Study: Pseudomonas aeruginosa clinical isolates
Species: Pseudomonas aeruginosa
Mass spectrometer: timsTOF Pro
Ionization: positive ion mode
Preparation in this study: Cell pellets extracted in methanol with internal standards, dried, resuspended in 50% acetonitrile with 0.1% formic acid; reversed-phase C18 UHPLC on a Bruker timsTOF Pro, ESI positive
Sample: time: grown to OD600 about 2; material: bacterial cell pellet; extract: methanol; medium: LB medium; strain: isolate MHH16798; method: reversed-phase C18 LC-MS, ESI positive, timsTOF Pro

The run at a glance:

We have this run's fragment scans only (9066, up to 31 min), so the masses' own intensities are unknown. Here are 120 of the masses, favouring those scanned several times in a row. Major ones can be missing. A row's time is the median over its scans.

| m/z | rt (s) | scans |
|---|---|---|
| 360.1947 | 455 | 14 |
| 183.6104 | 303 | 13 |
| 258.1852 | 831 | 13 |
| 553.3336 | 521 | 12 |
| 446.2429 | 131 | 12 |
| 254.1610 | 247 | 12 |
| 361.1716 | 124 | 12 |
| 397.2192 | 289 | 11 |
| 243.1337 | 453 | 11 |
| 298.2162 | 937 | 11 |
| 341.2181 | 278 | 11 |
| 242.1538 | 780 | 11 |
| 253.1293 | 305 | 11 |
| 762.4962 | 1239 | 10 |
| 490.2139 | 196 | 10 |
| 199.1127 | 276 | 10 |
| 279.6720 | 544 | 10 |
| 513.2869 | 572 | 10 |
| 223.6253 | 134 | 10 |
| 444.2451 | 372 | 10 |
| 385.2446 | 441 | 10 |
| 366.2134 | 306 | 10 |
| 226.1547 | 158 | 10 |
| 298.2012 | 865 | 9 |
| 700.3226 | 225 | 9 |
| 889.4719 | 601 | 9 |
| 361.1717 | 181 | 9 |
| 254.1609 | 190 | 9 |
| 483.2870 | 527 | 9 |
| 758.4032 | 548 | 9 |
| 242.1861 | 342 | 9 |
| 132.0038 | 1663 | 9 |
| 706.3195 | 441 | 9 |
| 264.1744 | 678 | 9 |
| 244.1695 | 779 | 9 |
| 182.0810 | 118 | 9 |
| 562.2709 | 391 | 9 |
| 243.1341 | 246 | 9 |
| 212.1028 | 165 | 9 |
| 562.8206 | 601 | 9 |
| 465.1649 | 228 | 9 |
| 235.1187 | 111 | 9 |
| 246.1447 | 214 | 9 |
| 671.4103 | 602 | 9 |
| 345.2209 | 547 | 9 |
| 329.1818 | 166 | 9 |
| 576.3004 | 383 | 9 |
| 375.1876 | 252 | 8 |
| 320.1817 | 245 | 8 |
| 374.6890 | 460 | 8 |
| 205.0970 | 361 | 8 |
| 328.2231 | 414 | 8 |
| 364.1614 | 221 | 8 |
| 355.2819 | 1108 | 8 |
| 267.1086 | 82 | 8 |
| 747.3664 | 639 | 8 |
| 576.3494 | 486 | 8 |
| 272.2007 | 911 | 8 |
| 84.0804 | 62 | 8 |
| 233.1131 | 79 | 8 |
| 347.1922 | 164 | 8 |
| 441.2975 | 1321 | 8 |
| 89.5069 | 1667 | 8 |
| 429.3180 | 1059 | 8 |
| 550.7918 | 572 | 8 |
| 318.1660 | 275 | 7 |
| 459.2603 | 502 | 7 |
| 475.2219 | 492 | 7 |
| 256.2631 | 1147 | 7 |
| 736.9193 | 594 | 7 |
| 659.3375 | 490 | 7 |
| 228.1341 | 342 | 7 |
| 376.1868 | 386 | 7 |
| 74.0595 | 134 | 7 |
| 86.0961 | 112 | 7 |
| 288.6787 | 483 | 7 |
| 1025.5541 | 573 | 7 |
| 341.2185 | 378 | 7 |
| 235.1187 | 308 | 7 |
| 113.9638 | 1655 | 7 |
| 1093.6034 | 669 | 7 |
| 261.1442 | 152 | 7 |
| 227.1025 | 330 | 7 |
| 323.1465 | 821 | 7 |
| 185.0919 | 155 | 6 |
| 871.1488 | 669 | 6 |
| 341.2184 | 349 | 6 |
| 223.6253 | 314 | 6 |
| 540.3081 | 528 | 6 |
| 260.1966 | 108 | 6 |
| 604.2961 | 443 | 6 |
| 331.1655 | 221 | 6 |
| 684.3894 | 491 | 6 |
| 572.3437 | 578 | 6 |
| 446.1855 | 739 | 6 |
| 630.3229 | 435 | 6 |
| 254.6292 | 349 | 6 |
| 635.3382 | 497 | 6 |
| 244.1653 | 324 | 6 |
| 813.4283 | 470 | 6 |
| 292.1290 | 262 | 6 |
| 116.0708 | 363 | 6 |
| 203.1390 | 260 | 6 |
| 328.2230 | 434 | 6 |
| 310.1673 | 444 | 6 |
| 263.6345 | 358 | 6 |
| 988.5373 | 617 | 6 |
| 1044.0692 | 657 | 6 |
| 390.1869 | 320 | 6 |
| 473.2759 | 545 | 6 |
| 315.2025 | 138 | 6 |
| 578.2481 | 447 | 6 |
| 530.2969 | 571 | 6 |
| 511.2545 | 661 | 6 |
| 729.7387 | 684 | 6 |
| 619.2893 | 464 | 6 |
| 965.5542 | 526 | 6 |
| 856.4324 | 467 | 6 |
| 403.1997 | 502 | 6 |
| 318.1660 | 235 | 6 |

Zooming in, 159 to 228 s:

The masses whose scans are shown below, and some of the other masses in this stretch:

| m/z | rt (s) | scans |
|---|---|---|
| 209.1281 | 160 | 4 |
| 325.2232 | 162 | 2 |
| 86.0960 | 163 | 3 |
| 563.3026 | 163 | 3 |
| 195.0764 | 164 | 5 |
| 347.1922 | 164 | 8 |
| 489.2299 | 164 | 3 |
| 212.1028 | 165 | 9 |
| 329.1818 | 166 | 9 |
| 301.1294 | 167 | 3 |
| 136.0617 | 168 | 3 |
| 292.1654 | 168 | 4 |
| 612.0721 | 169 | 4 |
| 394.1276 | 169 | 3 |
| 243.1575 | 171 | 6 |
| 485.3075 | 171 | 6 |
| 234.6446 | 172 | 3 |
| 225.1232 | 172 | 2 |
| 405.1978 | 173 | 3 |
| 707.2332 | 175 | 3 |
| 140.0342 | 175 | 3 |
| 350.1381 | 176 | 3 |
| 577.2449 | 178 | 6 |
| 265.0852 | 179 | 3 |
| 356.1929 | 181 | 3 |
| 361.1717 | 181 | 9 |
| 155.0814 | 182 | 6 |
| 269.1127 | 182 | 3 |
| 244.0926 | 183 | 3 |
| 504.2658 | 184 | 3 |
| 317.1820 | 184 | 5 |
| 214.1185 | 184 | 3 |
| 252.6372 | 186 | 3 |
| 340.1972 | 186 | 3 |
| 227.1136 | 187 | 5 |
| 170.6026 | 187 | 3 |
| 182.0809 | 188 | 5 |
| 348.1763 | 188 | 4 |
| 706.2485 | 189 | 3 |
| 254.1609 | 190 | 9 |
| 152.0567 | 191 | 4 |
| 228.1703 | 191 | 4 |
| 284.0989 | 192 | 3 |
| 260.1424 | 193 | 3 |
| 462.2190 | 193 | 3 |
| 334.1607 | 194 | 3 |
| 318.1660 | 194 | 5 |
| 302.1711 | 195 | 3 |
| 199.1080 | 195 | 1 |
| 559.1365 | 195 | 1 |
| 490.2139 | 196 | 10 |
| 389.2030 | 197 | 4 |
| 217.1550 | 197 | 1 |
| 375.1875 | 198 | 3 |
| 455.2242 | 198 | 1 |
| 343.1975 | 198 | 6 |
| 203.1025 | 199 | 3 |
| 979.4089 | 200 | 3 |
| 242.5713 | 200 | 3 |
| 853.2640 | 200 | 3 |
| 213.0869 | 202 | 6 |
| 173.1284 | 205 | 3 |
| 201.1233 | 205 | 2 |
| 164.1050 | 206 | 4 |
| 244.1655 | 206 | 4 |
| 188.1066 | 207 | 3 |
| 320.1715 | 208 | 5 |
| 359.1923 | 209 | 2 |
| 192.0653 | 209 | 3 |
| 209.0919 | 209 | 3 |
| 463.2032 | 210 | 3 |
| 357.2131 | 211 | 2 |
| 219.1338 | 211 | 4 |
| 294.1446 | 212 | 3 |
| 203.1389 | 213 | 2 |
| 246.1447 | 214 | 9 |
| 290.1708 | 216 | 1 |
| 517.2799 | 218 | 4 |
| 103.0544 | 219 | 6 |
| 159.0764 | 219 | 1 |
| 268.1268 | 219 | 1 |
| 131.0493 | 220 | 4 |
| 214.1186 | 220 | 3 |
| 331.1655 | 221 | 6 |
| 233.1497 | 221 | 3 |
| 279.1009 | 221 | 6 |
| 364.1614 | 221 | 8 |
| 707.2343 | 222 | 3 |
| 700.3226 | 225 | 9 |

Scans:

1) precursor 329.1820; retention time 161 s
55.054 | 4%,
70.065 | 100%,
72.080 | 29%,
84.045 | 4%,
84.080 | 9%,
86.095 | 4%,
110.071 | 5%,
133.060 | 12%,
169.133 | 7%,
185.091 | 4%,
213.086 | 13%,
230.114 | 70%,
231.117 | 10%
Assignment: [M+H]+ of C14H24N4O5; a weak lead is Val-Pro-Asn, CC(C)C(N)C(=O)N1CCCC1C(=O)NC(CC(N)=O)C(=O)O or something close to it. Estimated probability 0.51.
Peak formulas, by exact mass:
- 230.114 C9H16N3O4+
- 213.086 C9H13N2O4+
- 169.133 C9H17N2O+
- 133.060 C4H9N2O3+
- 110.071 C5H8N3+
- 84.080 C5H10N+
- 84.045 C4H6NO+
- 72.080 C4H10N+
- 70.065 C4H8N+
- 55.054 C4H7+

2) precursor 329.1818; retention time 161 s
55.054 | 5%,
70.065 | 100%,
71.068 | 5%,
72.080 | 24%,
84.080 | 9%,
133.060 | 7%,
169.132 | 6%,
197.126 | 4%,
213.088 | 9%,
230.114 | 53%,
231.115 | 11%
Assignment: [M+H]+ of C14H24N4O5; a weak lead is Val-Pro-Asn, CC(C)C(N)C(=O)N1CCCC1C(=O)NC(CC(N)=O)C(=O)O or something close to it. Estimated probability 0.51.
Peak formulas, by exact mass:
- 230.114 C9H16N3O4+
- 133.060 C4H9N2O3+
- 84.080 C5H10N+
- 72.080 C4H10N+
- 70.065 C4H8N+
- 55.054 C4H7+

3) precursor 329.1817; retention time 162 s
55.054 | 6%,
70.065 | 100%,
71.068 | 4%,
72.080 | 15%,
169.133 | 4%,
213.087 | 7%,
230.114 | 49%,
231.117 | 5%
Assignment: [M+H]+ of C14H24N4O5; a weak lead is Val-Pro-Asn, CC(C)C(N)C(=O)N1CCCC1C(=O)NC(CC(N)=O)C(=O)O or something close to it. Estimated probability 0.52.
Peak formulas, by exact mass:
- 230.114 C9H16N3O4+
- 213.087 C9H13N2O4+
- 169.133 C9H17N2O+
- 72.080 C4H10N+
- 70.065 C4H8N+
- 55.054 C4H7+

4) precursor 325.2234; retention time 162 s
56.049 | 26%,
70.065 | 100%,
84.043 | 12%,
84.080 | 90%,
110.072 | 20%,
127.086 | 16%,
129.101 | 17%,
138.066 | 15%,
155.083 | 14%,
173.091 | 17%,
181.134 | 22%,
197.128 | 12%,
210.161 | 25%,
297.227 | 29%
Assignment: Low-mass fragments fit 138.066 C6H8N3O+, 84.080 C5H10N+, 70.065 C4H8N+, 56.049 C3H6N+. Candidate ion formulas, none certain: C16H29N4O3+, score 0.21.

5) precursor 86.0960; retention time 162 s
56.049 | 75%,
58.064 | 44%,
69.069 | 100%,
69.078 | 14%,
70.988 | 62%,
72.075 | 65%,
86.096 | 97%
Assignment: Ion formula probably C5H12N+. May be an in-source fragment. Estimated probability 0.74.
Peak formulas, by exact mass:
- 86.096 precursor
- 69.069 C5H9+
- 58.064 C3H8N+
- 56.049 C3H6N+

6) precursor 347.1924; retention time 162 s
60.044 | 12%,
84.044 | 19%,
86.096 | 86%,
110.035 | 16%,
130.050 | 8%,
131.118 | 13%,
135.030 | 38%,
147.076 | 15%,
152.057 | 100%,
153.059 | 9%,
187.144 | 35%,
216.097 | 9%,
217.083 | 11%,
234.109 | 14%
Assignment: C14H27N4O6+; most likely C14H26N4O6 as [M+H]+. No structure assigned. Estimated probability 0.91.
Peak formulas, by exact mass:
- 234.109 C8H16N3O5+
- 216.097 C8H14N3O4+
- 187.144 C9H19N2O2+
- 147.076 C5H11N2O3+
- 131.118 C6H15N2O+
- 130.050 C5H8NO3+
- 110.035 C4H4N3O+
- 86.096 C5H12N+
- 84.044 C4H6NO+
- 60.044 C2H6NO+
Structure candidates for C14H26N4O6 [M+H]+, most likely first:
- Ile-Ser-Gln, CCC(C)C(N)C(=O)NC(CO)C(=O)NC(CCC(N)=O)C(=O)O, p=0.15
- not listed, p=0.85

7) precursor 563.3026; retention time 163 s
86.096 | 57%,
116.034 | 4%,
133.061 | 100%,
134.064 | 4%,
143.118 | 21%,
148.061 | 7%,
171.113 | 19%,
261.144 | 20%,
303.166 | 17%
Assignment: Low-mass fragments fit 171.113 C8H15N2O2+, 148.061 C5H10NO4+, 143.118 C7H15N2O+, 86.096 C5H12N+. Candidate ion formulas, none certain: C23H43N6O10+, score 0.09.

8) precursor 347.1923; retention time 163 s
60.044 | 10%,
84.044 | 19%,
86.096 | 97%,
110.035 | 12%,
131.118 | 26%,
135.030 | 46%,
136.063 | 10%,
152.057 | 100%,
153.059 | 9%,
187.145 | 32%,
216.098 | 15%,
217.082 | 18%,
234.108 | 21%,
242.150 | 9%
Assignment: C14H27N4O6+; most likely C14H26N4O6 as [M+H]+. No structure assigned. Estimated probability 0.94.
Peak formulas, by exact mass:
- 242.150 C11H20N3O3+
- 234.108 C8H16N3O5+
- 217.082 C8H13N2O5+
- 216.098 C8H14N3O4+
- 187.145 C9H19N2O2+
- 136.063 C7H8N2O+•
- 135.030 C5H3N4O+
- 131.118 C6H15N2O+
- 110.035 C4H4N3O+
- 86.096 C5H12N+
- 84.044 C4H6NO+
- 60.044 C2H6NO+
Structure candidates for C14H26N4O6 [M+H]+, most likely first:
- Leu-Gln-Ser, CC(C)CC(N)C(=O)NC(CCC(N)=O)C(=O)NC(CO)C(=O)O, p=0.36
- Ile-Gln-Ser, CCC(C)C(N)C(=O)NC(CCC(N)=O)C(=O)NC(CO)C(=O)O, p=0.09
- not listed, p=0.55

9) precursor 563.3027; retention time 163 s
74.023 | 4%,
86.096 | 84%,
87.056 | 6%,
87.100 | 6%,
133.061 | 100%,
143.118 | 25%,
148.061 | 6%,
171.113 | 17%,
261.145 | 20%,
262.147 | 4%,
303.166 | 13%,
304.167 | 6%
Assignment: Low-mass fragments fit 171.113 C8H15N2O2+, 148.061 C5H10NO4+, 143.118 C7H15N2O+, 87.056 C3H7N2O+, 86.096 C5H12N+. Candidate ion formulas, none certain: C23H43N6O10+, score 0.09.

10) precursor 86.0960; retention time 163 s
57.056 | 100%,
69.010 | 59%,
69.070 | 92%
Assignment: The ion is C5H12N+. A better scan would help confirm this.

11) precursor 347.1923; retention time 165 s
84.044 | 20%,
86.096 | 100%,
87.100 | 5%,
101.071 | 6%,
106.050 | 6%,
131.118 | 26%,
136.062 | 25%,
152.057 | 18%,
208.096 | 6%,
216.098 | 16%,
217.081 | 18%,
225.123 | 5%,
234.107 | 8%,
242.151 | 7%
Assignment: [M+H]+ of C14H26N4O6; a weak lead is Leu-Gln-Ser, CC(C)CC(N)C(=O)NC(CCC(N)=O)C(=O)NC(CO)C(=O)O or something close to it. Estimated probability 0.51.
Peak formulas, by exact mass:
- 242.151 C11H20N3O3+
- 225.123 C11H17N2O3+
- 217.081 C8H13N2O5+
- 216.098 C8H14N3O4+
- 208.096 C11H14NO3+
- 131.118 C6H15N2O+
- 106.050 C3H8NO3+
- 101.071 C4H9N2O+
- 86.096 C5H12N+
- 84.044 C4H6NO+
Structure candidates for C14H26N4O6 [M+H]+, most likely first:
- Leu-Gln-Ser, CC(C)CC(N)C(=O)NC(CCC(N)=O)C(=O)NC(CO)C(=O)O, p=0.36
- Ile-Gln-Ser, CCC(C)C(N)C(=O)NC(CCC(N)=O)C(=O)NC(CO)C(=O)O, p=0.09
- not listed, p=0.55

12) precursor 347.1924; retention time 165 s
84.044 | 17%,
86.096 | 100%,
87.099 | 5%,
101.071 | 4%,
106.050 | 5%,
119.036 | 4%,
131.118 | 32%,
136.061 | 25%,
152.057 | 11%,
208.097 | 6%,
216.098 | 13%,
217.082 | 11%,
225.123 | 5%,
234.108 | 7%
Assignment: [M+H]+ of C14H26N4O6; a weak lead is Leu-Gln-Ser, CC(C)CC(N)C(=O)NC(CCC(N)=O)C(=O)NC(CO)C(=O)O or something close to it. Estimated probability 0.51.
Peak formulas, by exact mass:
- 234.108 C8H16N3O5+
- 225.123 C11H17N2O3+
- 217.082 C8H13N2O5+
- 216.098 C8H14N3O4+
- 208.097 C11H14NO3+
- 136.061 C4H10NO4+
- 131.118 C6H15N2O+
- 119.036 C5H3N4+
- 106.050 C3H8NO3+
- 101.071 C4H9N2O+
- 86.096 C5H12N+
- 84.044 C4H6NO+
Structure candidates for C14H26N4O6 [M+H]+, most likely first:
- Leu-Gln-Ser, CC(C)CC(N)C(=O)NC(CCC(N)=O)C(=O)NC(CO)C(=O)O, p=0.36
- Ile-Gln-Ser, CCC(C)C(N)C(=O)NC(CCC(N)=O)C(=O)NC(CO)C(=O)O, p=0.09
- not listed, p=0.55

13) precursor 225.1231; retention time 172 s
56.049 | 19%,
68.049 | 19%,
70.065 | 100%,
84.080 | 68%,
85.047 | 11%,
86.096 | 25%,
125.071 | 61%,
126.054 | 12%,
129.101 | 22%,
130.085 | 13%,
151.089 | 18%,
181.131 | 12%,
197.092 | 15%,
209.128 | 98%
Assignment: The ion is C11H17N2O3+. Estimated probability 0.95.
Peak formulas, by exact mass:
- 197.092 C9H13N2O3+
- 129.101 C6H13N2O+
- 126.054 C6H8NO2+
- 125.071 C6H9N2O+
- 86.096 C5H12N+
- 84.080 C5H10N+
- 70.065 C4H8N+
- 68.049 C4H6N+
- 56.049 C3H6N+

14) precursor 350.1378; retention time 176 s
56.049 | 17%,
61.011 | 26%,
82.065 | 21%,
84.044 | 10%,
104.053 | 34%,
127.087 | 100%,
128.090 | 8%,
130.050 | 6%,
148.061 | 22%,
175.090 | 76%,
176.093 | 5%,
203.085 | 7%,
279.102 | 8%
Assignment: C13H24N3O6S+; most likely C13H23N3O6S as [M+H]+. No structure assigned. Estimated probability 0.99. Class: Polypeptides.
Peak formulas, by exact mass:
- 203.085 C8H15N2O2S+
- 175.090 C7H15N2OS+
- 148.061 C5H10NO4+
- 130.050 C5H8NO3+
- 127.087 C6H11N2O+
- 104.053 C4H10NS+
- 84.044 C4H6NO+
- 82.065 C5H8N+
- 61.011 C2H5S+
- 56.049 C3H6N+
Structure candidates for C13H23N3O6S [M+H]+, most likely first:
- Ala-Met-Glu, CSCCC(NC(=O)C(C)N)C(=O)NC(CCC(=O)O)C(=O)O, p=0.44
- not listed, p=0.56

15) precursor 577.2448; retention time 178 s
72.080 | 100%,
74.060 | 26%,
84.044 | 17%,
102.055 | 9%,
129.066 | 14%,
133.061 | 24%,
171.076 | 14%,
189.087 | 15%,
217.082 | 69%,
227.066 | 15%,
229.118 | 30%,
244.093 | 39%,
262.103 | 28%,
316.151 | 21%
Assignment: C22H37N6O12+; most likely C22H36N6O12 as [M+H]+. No structure assigned. Estimated probability 0.90.
Peak formulas, by exact mass:
- 316.151 C13H22N3O6+
- 262.103 C9H16N3O6+
- 244.093 C9H14N3O5+
- 229.118 C10H17N2O4+
- 227.066 C9H11N2O5+
- 217.082 C8H13N2O5+
- 189.087 C7H13N2O4+
- 171.076 C7H11N2O3+
- 133.061 C4H9N2O3+
- 129.066 C5H9N2O2+
- 102.055 C4H8NO2+
- 84.044 C4H6NO+
- 74.060 C3H8NO+
- 72.080 C4H10N+
Structure candidates for C22H36N6O12 [M+H]+, most likely first:
- CC(C)C(NC(=O)C(CC(=O)O)NC(=O)C(N)C(C)O)C(=O)NC(CCC(=O)O)C(=O)NC(CC(N)=O)C(=O)O (in silico), p=0.10
- not listed, p=0.90

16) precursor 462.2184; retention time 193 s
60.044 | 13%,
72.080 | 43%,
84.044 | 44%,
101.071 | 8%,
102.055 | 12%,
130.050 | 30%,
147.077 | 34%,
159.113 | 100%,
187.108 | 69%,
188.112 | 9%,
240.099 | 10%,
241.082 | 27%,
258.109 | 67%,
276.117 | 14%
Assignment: C18H32N5O9+; most likely C18H31N5O9 as [M+H]+. No structure assigned. Estimated probability 0.97.
Peak formulas, by exact mass:
- 258.109 C10H16N3O5+
- 241.082 C10H13N2O5+
- 240.099 C12H16O5+•
- 187.108 C8H15N2O3+
- 159.113 C7H15N2O2+
- 147.077 C5H11N2O3+
- 130.050 C5H8NO3+
- 102.055 C4H8NO2+
- 101.071 C4H9N2O+
- 84.044 C4H6NO+
- 72.080 C4H10N+
- 60.044 C2H6NO+
Structure candidates for C18H31N5O9 [M+H]+, most likely first:
- CC(C)C(NC(=O)C(N)CO)C(=O)NC(CCC(=O)O)C(=O)NC(CCC(N)=O)C(=O)O (in silico), p=0.13
- not listed, p=0.87

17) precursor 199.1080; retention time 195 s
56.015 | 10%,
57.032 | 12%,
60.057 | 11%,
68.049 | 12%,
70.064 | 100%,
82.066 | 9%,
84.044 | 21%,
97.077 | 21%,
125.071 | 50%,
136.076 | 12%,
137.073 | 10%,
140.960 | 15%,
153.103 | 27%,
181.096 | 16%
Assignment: The ion is C9H15N2O3+. Estimated probability 0.93. Class: Carboxylic acids and derivatives.
Peak formulas, by exact mass:
- 181.096 C9H13N2O2+
- 153.103 C8H13N2O+
- 136.076 C8H10NO+
- 125.071 C6H9N2O+
- 84.044 C4H6NO+
- 82.066 C5H8N+
- 70.064 C4H8N+
- 68.049 C4H6N+

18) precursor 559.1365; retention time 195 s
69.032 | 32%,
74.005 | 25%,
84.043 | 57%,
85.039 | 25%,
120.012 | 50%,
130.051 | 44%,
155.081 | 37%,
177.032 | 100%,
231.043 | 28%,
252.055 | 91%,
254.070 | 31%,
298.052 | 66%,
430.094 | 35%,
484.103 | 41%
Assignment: Losses from the precursor: C5H7NO3 to 430.094. Low-mass fragments fit 85.039 C3H5N2O+.

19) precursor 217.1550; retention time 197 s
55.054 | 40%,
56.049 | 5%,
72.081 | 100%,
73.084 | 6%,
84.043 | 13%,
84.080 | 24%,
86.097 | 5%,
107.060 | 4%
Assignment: C10H21N2O3+; most likely C10H20N2O3 as [M+H]+. No structure assigned. Estimated probability 0.97. Class: Carboxylic acids and derivatives.
Peak formulas, by exact mass:
- 107.060 C6H7N2+
- 86.097 C5H12N+
- 84.080 C5H10N+
- 84.043 C4H6NO+
- 72.081 C4H10N+
- 56.049 C3H6N+
- 55.054 C4H7+
Structure candidates for C10H20N2O3 [M+H]+, most likely first:
- Valylvaline, CC(C)C(N)C(=O)NC(C(=O)O)C(C)C, p=0.20
- not listed, p=0.80

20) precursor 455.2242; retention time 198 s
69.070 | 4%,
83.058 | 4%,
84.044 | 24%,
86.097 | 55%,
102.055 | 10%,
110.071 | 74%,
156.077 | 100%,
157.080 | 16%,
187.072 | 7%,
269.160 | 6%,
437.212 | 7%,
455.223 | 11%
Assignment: C19H31N6O7+; most likely C19H30N6O7 as [M+H]+. No structure assigned. Estimated probability 0.95. Class: Polypeptides.
Peak formulas, by exact mass:
- 455.223 precursor
- 156.077 C6H10N3O2+
- 110.071 C5H8N3+
- 102.055 C4H8NO2+
- 86.097 C5H12N+
- 84.044 C4H6NO+
- 69.070 C5H9+
Structure candidates for C19H30N6O7 [M+H]+, most likely first:
- CCC(C)C(NC(=O)CNC(=O)C(N)CCC(=O)O)C(=O)NC(Cc1cnc[nH]1)C(=O)O (in silico), p=0.12
- CC(C)CC(NC(=O)CNC(=O)C(N)CCC(=O)O)C(=O)NC(Cc1cnc[nH]1)C(=O)O (in silico), p=0.04
- not listed, p=0.84

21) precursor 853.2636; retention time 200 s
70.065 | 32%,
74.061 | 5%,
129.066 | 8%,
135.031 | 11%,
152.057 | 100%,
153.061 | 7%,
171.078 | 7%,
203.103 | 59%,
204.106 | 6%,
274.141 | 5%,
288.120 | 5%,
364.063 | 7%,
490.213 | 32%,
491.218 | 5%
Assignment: Low-mass fragments fit 129.066 C5H9N2O2+, 70.065 C4H8N+.

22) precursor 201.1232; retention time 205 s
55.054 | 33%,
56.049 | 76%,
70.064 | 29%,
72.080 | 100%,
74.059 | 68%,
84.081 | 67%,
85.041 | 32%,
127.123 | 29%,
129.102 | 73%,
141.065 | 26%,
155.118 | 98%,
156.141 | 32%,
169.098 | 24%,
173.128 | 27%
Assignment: The ion is C9H17N2O3+. Estimated probability 0.98. Class: Carboxylic acids and derivatives.
Peak formulas, by exact mass:
- 173.128 C8H17N2O2+
- 169.098 C8H13N2O2+
- 155.118 C8H15N2O+
- 141.065 C6H9N2O2+
- 129.102 C6H13N2O+
- 127.123 C7H15N2+
- 84.081 C5H10N+
- 72.080 C4H10N+
- 56.049 C3H6N+
- 55.054 C4H7+
Structure candidates for C9H16N2O3 [M+H]+, most likely first:
- 3-[(1R)-1-hydroxyethyl]-6-propan-2-ylpiperazine-2,5-dione, CC(C)C1NC(=O)C(C(C)O)NC1=O, p=0.10
- not listed, p=0.90

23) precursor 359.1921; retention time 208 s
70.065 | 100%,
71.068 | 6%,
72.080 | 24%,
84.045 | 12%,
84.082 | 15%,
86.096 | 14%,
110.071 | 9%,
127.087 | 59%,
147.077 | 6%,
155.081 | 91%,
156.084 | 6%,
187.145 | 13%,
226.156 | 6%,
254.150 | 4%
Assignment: C15H27N4O6+; most likely C15H26N4O6 as [M+H]+. No structure assigned. Estimated probability 0.97. Class: Polypeptides.
Peak formulas, by exact mass:
- 254.150 C12H20N3O3+
- 187.145 C9H19N2O2+
- 155.081 C7H11N2O2+
- 147.077 C5H11N2O3+
- 127.087 C6H11N2O+
- 110.071 C5H8N3+
- 86.096 C5H12N+
- 84.082 C5H10N+
- 84.045 C4H6NO+
- 72.080 C4H10N+
- 70.065 C4H8N+
Structure candidates for C15H26N4O6 [M+H]+, most likely first:
- CC(C)C(NC(=O)C1CCCN1C(=O)CN)C(=O)NC(CO)C(=O)O (in silico), p=0.19
- not listed, p=0.81

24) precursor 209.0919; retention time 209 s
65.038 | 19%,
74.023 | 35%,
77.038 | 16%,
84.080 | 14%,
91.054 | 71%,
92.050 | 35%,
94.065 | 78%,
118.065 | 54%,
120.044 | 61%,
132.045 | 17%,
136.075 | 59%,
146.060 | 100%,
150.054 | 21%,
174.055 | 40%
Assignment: C10H12N2O3, seen as [M+H]+. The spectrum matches Kynurenine, c1(N)ccccc1C(=O)CC(N)C(=O)O (MSI level 2). Class: Organooxygen compounds.
Peak formulas, by exact mass:
- 174.055 C10H8NO2+
- 150.054 C8H8NO2+
- 146.060 C9H8NO+
- 136.075 C8H10NO+ from *CC(=O)c1ccccc1N
- 132.045 C8H6NO+
- 120.044 C7H6NO+ from *C(=O)c1ccccc1N
- 118.065 C8H8N+
- 94.065 C6H8N+ from *c1ccccc1N
- 92.050 C6H6N+ from *c1ccccc1N
- 91.054 C7H7+
- 77.038 C6H5+ phenyl
- 74.023 C2H4NO2+
- 65.038 C5H5+

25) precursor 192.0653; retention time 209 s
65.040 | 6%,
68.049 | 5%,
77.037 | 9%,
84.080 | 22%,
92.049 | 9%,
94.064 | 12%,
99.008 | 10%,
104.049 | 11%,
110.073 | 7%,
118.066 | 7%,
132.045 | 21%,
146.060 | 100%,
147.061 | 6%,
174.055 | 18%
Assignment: Elutes with scan 24, and together they fit one molecule, C10H12N2O3, as [M+H]+ there and [M+H-NH3]+ here. The ion is then C10H10NO3+.
Peak formulas, by exact mass:
- 174.055 C10H8NO2+
- 146.060 C9H8NO+
- 132.045 C8H6NO+
- 118.066 C8H8N+
- 104.049 C7H6N+
- 99.008 C4H3O3+
- 92.049 C6H6N+
- 68.049 C4H6N+
- 65.040 C5H5+
Structure candidates for C10H9NO3 [M+H]+, most likely first:
- (2-oxo-2,3-dihydro-1H-indol-3-yl)acetic acid, O=C(O)CC1C(O)=Nc2ccccc21, p=0.07
- 2-oxo-1,2,3,4-tetrahydroquinoline-4-carboxylic acid, O=C(O)C1CC(O)=Nc2ccccc21, p=0.03
- not listed, p=0.90

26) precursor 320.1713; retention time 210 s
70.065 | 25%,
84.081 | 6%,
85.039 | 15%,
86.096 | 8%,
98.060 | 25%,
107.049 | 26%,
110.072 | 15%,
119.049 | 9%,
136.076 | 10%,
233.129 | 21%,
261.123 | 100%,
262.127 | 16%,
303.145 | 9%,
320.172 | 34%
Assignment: C15H22N5O3+; most likely C15H21N5O3 as [M+H]+. No structure assigned. Estimated probability 0.95.
Peak formulas, by exact mass:
- 320.172 precursor
- 303.145 C15H19N4O3+
- 261.123 C14H17N2O3+
- 233.129 C13H17N2O2+
- 136.076 C8H10NO+
- 119.049 C8H7O+
- 110.072 C5H8N3+
- 107.049 C7H7O+
- 98.060 C5H8NO+
- 86.096 C5H12N+
- 85.039 C3H5N2O+
- 84.081 C5H10N+
- 70.065 C4H8N+
Structure candidates for C15H21N5O3 [M+H]+, most likely first:
- N=C(N)NCCCC1NC(=O)C(Cc2ccc(O)cc2)NC1=O, p=0.50
- not listed, p=0.50

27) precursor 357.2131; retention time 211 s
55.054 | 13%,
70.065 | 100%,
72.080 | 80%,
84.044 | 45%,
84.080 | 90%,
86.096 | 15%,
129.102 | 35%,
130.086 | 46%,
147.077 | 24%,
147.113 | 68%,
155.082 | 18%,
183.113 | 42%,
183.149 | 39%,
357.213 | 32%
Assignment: C16H29N4O5+; most likely C16H28N4O5 as [M+H]+. No structure assigned. Estimated probability 0.95.
Peak formulas, by exact mass:
- 357.213 precursor
- 183.149 C10H19N2O+
- 183.113 C9H15N2O2+
- 155.082 C7H11N2O2+
- 147.113 C6H15N2O2+
- 147.077 C5H11N2O3+
- 130.086 C6H12NO2+
- 129.102 C6H13N2O+
- 86.096 C5H12N+
- 84.080 C5H10N+
- 84.044 C4H6NO+
- 72.080 C4H10N+
- 70.065 C4H8N+
- 55.054 C4H7+
Structure candidates for C16H28N4O5 [M+H]+, most likely first:
- PyroGlu-Val-Lys, CC(C)C(NC(=O)C1CCC(=O)N1)C(=O)NC(CCCCN)C(=O)O, p=0.22
- not listed, p=0.78

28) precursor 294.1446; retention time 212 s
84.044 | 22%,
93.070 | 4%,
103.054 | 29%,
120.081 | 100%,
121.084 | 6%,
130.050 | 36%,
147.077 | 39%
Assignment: Tentative: Phe-Gln (C14H19N3O4, [M+H]+), NC(=O)CCC(NC(=O)C(N)Cc1ccccc1)C(=O)O, or a close isomer. Class: Organic acids and derivatives / Carboxylic acids and derivatives.
Peak formulas, by exact mass:
- 147.077 C5H11N2O3+
- 130.050 C5H8NO3+
- 120.081 C8H10N+
- 84.044 C4H6NO+

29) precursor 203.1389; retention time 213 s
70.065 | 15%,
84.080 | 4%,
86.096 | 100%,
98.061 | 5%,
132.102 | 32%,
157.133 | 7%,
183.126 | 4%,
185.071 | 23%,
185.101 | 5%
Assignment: C9H19N2O3+; most likely C9H18N2O3 as [M+H]+. No structure assigned. Estimated probability 0.90. Class: Carboxylic acids and derivatives.
Peak formulas, by exact mass:
- 157.133 C8H17N2O+
- 132.102 C6H14NO2+
- 98.061 C5H8NO+
- 86.096 C5H12N+
- 84.080 C5H10N+
- 70.065 C4H8N+
Structure candidates for C9H18N2O3 [M+H]+, most likely first:
- Ala-Leu, CC(C)CC(NC(=O)C(C)N)C(=O)O, p=0.26
- Ala-Ile, CCC(C)C(NC(=O)C(C)N)C(=O)O, p=0.18
- H-Beta-Ala-Leu-OH, CC(C)CC(NC(=O)CCN)C(=O)O, p=0.15
- not listed, p=0.41

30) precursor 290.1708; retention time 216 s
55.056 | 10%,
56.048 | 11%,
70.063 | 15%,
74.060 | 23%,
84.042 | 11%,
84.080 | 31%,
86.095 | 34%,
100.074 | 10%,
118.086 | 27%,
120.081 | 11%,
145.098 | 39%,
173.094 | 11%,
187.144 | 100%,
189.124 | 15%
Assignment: C12H24N3O5+; most likely C12H23N3O5 as [M+H]+. No structure assigned. Estimated probability 0.91. Class: Carboxylic acids and derivatives.
Peak formulas, by exact mass:
- 189.124 C8H17N2O3+
- 187.144 C9H19N2O2+
- 120.081 C8H10N+
- 118.086 C5H12NO2+
- 84.080 C5H10N+
- 74.060 C3H8NO+
Structure candidates for C12H23N3O5 [M+H]+, most likely first:
- Thr-Ile-Gly, CCC(C)C(NC(=O)C(N)C(C)O)C(=O)NCC(=O)O, p=0.38
- Thr-Ala-Val, CC(NC(=O)C(N)C(C)O)C(=O)NC(C(=O)O)C(C)C, p=0.17
- Thr-Leu-Gly, CC(C)CC(NC(=O)C(N)C(C)O)C(=O)NCC(=O)O, p=0.06
- Ala-Thr-Val, CC(N)C(=O)NC(C(=O)NC(C(=O)O)C(C)C)C(C)O, p=0.04
- not listed, p=0.35

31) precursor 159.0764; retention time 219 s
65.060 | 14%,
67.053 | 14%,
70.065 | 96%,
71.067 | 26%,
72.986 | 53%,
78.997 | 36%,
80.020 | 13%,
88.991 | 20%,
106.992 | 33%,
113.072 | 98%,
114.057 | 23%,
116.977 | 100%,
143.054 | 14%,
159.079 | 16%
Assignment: C6H11N2O3+; most likely C6H10N2O3 as [M+H]+. No structure assigned. Some main peaks are unassigned, so the spectrum may be mixed.

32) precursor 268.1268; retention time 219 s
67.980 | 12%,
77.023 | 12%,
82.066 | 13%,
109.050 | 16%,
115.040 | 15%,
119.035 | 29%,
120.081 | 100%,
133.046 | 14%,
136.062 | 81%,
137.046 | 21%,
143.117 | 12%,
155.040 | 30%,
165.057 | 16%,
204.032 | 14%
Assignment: C10H19N3NaO4+; most likely C10H19N3O4 as [M+Na]+. No structure assigned. Estimated probability 0.92. Class: Carboxylic acids and derivatives. This ion alone may not settle the call.
Peak formulas, by exact mass:
- 143.117 C7H15N2O+
- 120.081 C8H10N+
- 119.035 C4H7O4+
- 115.040 C5H7O3+
- 109.050 C3H9O4+
- 82.066 C5H8N+
- 77.023 C2H5O3+

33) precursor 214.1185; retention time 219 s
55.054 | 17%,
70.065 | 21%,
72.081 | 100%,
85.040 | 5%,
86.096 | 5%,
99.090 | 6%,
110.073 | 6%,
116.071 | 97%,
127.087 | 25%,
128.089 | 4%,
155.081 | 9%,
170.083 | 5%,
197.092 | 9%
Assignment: C9H16N3O3+; most likely C9H15N3O3 as [M+H]+. No structure assigned. Estimated probability 0.85. Class: Carboxylic acids and derivatives.
Peak formulas, by exact mass:
- 197.092 C9H13N2O3+
- 155.081 C7H11N2O2+
- 127.087 C6H11N2O+
- 116.071 C5H10NO2+
- 86.096 C5H12N+
- 85.040 C3H5N2O+
- 72.081 C4H10N+
- 70.065 C4H8N+
- 55.054 C4H7+
Structure candidates for C9H15N3O3 [M+H]+, most likely first:
- 2-[(2S,5S)-3,6-dioxo-5-propan-2-ylpiperazin-2-yl]acetamide, CC(C)C1NC(=O)C(CC(N)=O)NC1=O (in silico), p=0.12
- not listed, p=0.88

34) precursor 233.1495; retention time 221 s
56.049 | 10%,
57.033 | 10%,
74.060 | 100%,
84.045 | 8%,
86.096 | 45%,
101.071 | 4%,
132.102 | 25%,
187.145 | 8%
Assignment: The ion is C10H21N2O4+. Estimated probability 1.00. Class: Carboxylic acids and derivatives.
Peak formulas, by exact mass:
- 187.145 C9H19N2O2+
- 132.102 C6H14NO2+
- 101.071 C4H9N2O+
- 86.096 C5H12N+
- 84.045 C4H6NO+
- 74.060 C3H8NO+
- 57.033 C3H5O+
- 56.049 C3H6N+

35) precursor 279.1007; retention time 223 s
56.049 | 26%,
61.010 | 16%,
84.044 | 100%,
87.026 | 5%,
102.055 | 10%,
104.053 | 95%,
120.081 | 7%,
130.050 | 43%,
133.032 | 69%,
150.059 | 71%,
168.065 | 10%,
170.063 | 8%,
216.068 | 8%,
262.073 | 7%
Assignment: [M+H]+ of gamma-Glutamylmethionine (C10H18N2O5S); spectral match. CSCCC(N=C(O)CCC(N)C(=O)O)C(=O)O. Belongs to Organic acids and derivatives > Carboxylic acids and derivatives.
Peak formulas, by exact mass:
- 216.068 C9H14NO3S+
- 170.063 C8H12NOS+
- 150.059 C5H12NO2S+
- 133.032 C5H9O2S+ from *C(CCSC)C(=O)O
- 130.050 C5H8NO3+
- 104.053 C4H10NS+
- 102.055 C4H8NO2+ from *CCC(N)C(=O)O
- 87.026 C4H7S+
- 84.044 C4H6NO+
- 61.010 C2H5S+
- 56.049 C3H6N+

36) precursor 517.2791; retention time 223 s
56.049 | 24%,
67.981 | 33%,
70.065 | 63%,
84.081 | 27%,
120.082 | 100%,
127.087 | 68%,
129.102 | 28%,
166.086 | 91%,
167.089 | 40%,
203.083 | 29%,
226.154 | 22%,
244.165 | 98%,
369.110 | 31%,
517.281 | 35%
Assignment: C22H41N6O6S+; most likely C22H40N6O6S as [M+H]+. No structure assigned. Estimated probability 0.94. Class: Polypeptides.
Peak formulas, by exact mass:
- 517.281 precursor
- 226.154 C9H18N6O+•
- 166.086 C9H12NO2+
- 129.102 C6H13N2O+
- 127.087 C6H11N2O+
- 120.082 C8H10N+
- 84.081 C5H10N+
- 70.065 C4H8N+
- 56.049 C3H6N+
Structure candidates for C22H40N6O6S [M+H]+, most likely first:
- CSCCC(NC(=O)C(C)N)C(=O)NC(C)C(=O)N1CCCC1C(=O)NC(CCCCN)C(=O)O (in silico), p=0.13
- not listed, p=0.87

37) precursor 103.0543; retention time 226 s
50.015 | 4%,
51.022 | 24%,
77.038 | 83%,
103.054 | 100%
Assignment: The ion is C8H7+. Estimated probability 0.99.
Peak formulas, by exact mass:
- 103.054 precursor
- 77.038 C6H5+
- 51.022 C4H3+

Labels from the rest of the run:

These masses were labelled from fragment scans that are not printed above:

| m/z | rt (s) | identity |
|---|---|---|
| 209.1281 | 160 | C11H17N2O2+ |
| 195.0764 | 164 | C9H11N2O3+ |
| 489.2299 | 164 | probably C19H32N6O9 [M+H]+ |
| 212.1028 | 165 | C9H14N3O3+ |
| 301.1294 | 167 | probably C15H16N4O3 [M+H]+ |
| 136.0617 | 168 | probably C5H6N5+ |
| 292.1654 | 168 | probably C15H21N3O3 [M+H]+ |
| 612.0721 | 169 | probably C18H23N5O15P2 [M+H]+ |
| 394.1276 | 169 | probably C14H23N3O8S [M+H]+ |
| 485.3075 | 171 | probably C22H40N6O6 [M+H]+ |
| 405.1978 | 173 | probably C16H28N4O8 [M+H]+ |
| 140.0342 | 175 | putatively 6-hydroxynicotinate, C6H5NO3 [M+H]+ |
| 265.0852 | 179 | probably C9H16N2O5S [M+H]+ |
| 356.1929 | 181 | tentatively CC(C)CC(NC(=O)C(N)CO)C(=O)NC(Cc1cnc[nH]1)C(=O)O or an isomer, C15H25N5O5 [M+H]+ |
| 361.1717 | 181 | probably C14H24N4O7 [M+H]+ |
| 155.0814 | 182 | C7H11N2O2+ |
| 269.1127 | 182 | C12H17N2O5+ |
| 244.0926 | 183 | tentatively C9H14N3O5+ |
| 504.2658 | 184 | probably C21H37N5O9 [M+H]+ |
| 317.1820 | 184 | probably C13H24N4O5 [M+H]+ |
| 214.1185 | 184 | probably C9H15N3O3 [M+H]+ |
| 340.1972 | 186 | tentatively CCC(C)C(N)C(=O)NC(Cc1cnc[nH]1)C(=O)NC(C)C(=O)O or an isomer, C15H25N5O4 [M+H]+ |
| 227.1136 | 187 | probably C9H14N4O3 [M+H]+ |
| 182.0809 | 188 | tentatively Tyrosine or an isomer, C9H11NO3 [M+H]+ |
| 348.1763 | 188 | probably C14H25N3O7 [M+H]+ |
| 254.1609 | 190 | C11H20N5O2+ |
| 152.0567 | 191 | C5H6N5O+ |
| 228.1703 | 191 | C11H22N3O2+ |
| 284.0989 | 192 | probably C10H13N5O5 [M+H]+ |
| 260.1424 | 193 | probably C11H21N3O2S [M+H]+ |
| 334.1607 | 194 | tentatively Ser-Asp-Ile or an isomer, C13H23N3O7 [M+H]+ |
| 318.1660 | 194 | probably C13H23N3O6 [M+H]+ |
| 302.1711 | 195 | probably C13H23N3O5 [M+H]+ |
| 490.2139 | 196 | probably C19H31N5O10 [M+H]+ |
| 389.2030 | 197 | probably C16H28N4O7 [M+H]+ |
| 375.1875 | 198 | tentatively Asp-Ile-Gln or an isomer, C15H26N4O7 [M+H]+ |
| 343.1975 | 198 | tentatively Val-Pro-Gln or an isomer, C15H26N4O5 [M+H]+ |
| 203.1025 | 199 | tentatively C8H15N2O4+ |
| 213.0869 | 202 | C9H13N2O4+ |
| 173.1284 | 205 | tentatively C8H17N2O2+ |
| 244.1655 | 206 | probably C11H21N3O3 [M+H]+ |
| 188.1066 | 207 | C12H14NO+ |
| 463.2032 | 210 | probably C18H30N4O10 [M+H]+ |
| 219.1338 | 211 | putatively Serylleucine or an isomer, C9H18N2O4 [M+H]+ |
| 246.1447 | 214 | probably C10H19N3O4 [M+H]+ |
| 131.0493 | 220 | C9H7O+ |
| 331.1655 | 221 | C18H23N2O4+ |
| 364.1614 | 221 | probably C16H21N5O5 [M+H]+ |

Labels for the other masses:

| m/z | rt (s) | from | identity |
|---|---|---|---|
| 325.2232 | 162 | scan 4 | unknown |
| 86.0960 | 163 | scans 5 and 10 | tentatively C5H12N+ |
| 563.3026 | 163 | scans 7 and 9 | unknown |
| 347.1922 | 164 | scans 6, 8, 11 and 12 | tentatively Leu-Gln-Ser or an isomer, C14H26N4O6 [M+H]+ |
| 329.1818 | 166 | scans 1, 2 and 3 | tentatively Val-Pro-Asn or an isomer, C14H24N4O5 [M+H]+ |
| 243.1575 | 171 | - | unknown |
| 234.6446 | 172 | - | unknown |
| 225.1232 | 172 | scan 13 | C11H17N2O3+ |
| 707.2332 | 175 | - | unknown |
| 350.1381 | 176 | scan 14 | probably C13H23N3O6S [M+H]+ |
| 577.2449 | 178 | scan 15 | probably C22H36N6O12 [M+H]+ |
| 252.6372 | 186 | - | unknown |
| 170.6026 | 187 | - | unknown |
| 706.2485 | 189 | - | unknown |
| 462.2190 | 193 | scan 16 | probably C18H31N5O9 [M+H]+ |
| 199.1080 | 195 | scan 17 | C9H15N2O3+ |
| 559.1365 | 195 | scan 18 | unknown |
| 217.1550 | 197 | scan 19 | probably C10H20N2O3 [M+H]+ |
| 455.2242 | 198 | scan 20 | probably C19H30N6O7 [M+H]+ |
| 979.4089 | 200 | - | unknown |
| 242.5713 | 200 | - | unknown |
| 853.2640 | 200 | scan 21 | unknown |
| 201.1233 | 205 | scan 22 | C9H17N2O3+ |
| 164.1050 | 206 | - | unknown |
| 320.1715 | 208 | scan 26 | probably C15H21N5O3 [M+H]+ |
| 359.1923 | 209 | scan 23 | probably C15H26N4O6 [M+H]+ |
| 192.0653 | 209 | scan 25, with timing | probably [M+H-NH3]+ of the molecule that gives 209.0919 (putatively Kynurenine) |
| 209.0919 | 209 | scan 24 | putatively Kynurenine, C10H12N2O3 [M+H]+ |
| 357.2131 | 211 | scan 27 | probably C16H28N4O5 [M+H]+ |
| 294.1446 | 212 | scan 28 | tentatively Phe-Gln or an isomer, C14H19N3O4 [M+H]+ |
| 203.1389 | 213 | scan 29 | probably C9H18N2O3 [M+H]+ |
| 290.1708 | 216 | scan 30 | probably C12H23N3O5 [M+H]+ |
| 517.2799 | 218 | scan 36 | probably C22H40N6O6S [M+H]+ |
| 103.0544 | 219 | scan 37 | C8H7+ |
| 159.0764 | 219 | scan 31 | probably C6H10N2O3 [M+H]+ (the spectrum may be mixed) |
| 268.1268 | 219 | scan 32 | probably C10H19N3O4 [M+Na]+ |
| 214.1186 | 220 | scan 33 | probably C9H15N3O3 [M+H]+ |
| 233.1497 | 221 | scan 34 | C10H21N2O4+ |
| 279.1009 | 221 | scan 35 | putatively gamma-Glutamylmethionine, C10H18N2O5S [M+H]+ |
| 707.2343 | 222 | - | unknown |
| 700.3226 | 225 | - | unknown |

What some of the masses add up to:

- At 209 s, 2 masses probably come from one molecule, putatively Kynurenine (C10H12N2O3): 209.0919 [M+H]+ and 192.0653 [M+H-NH3]+.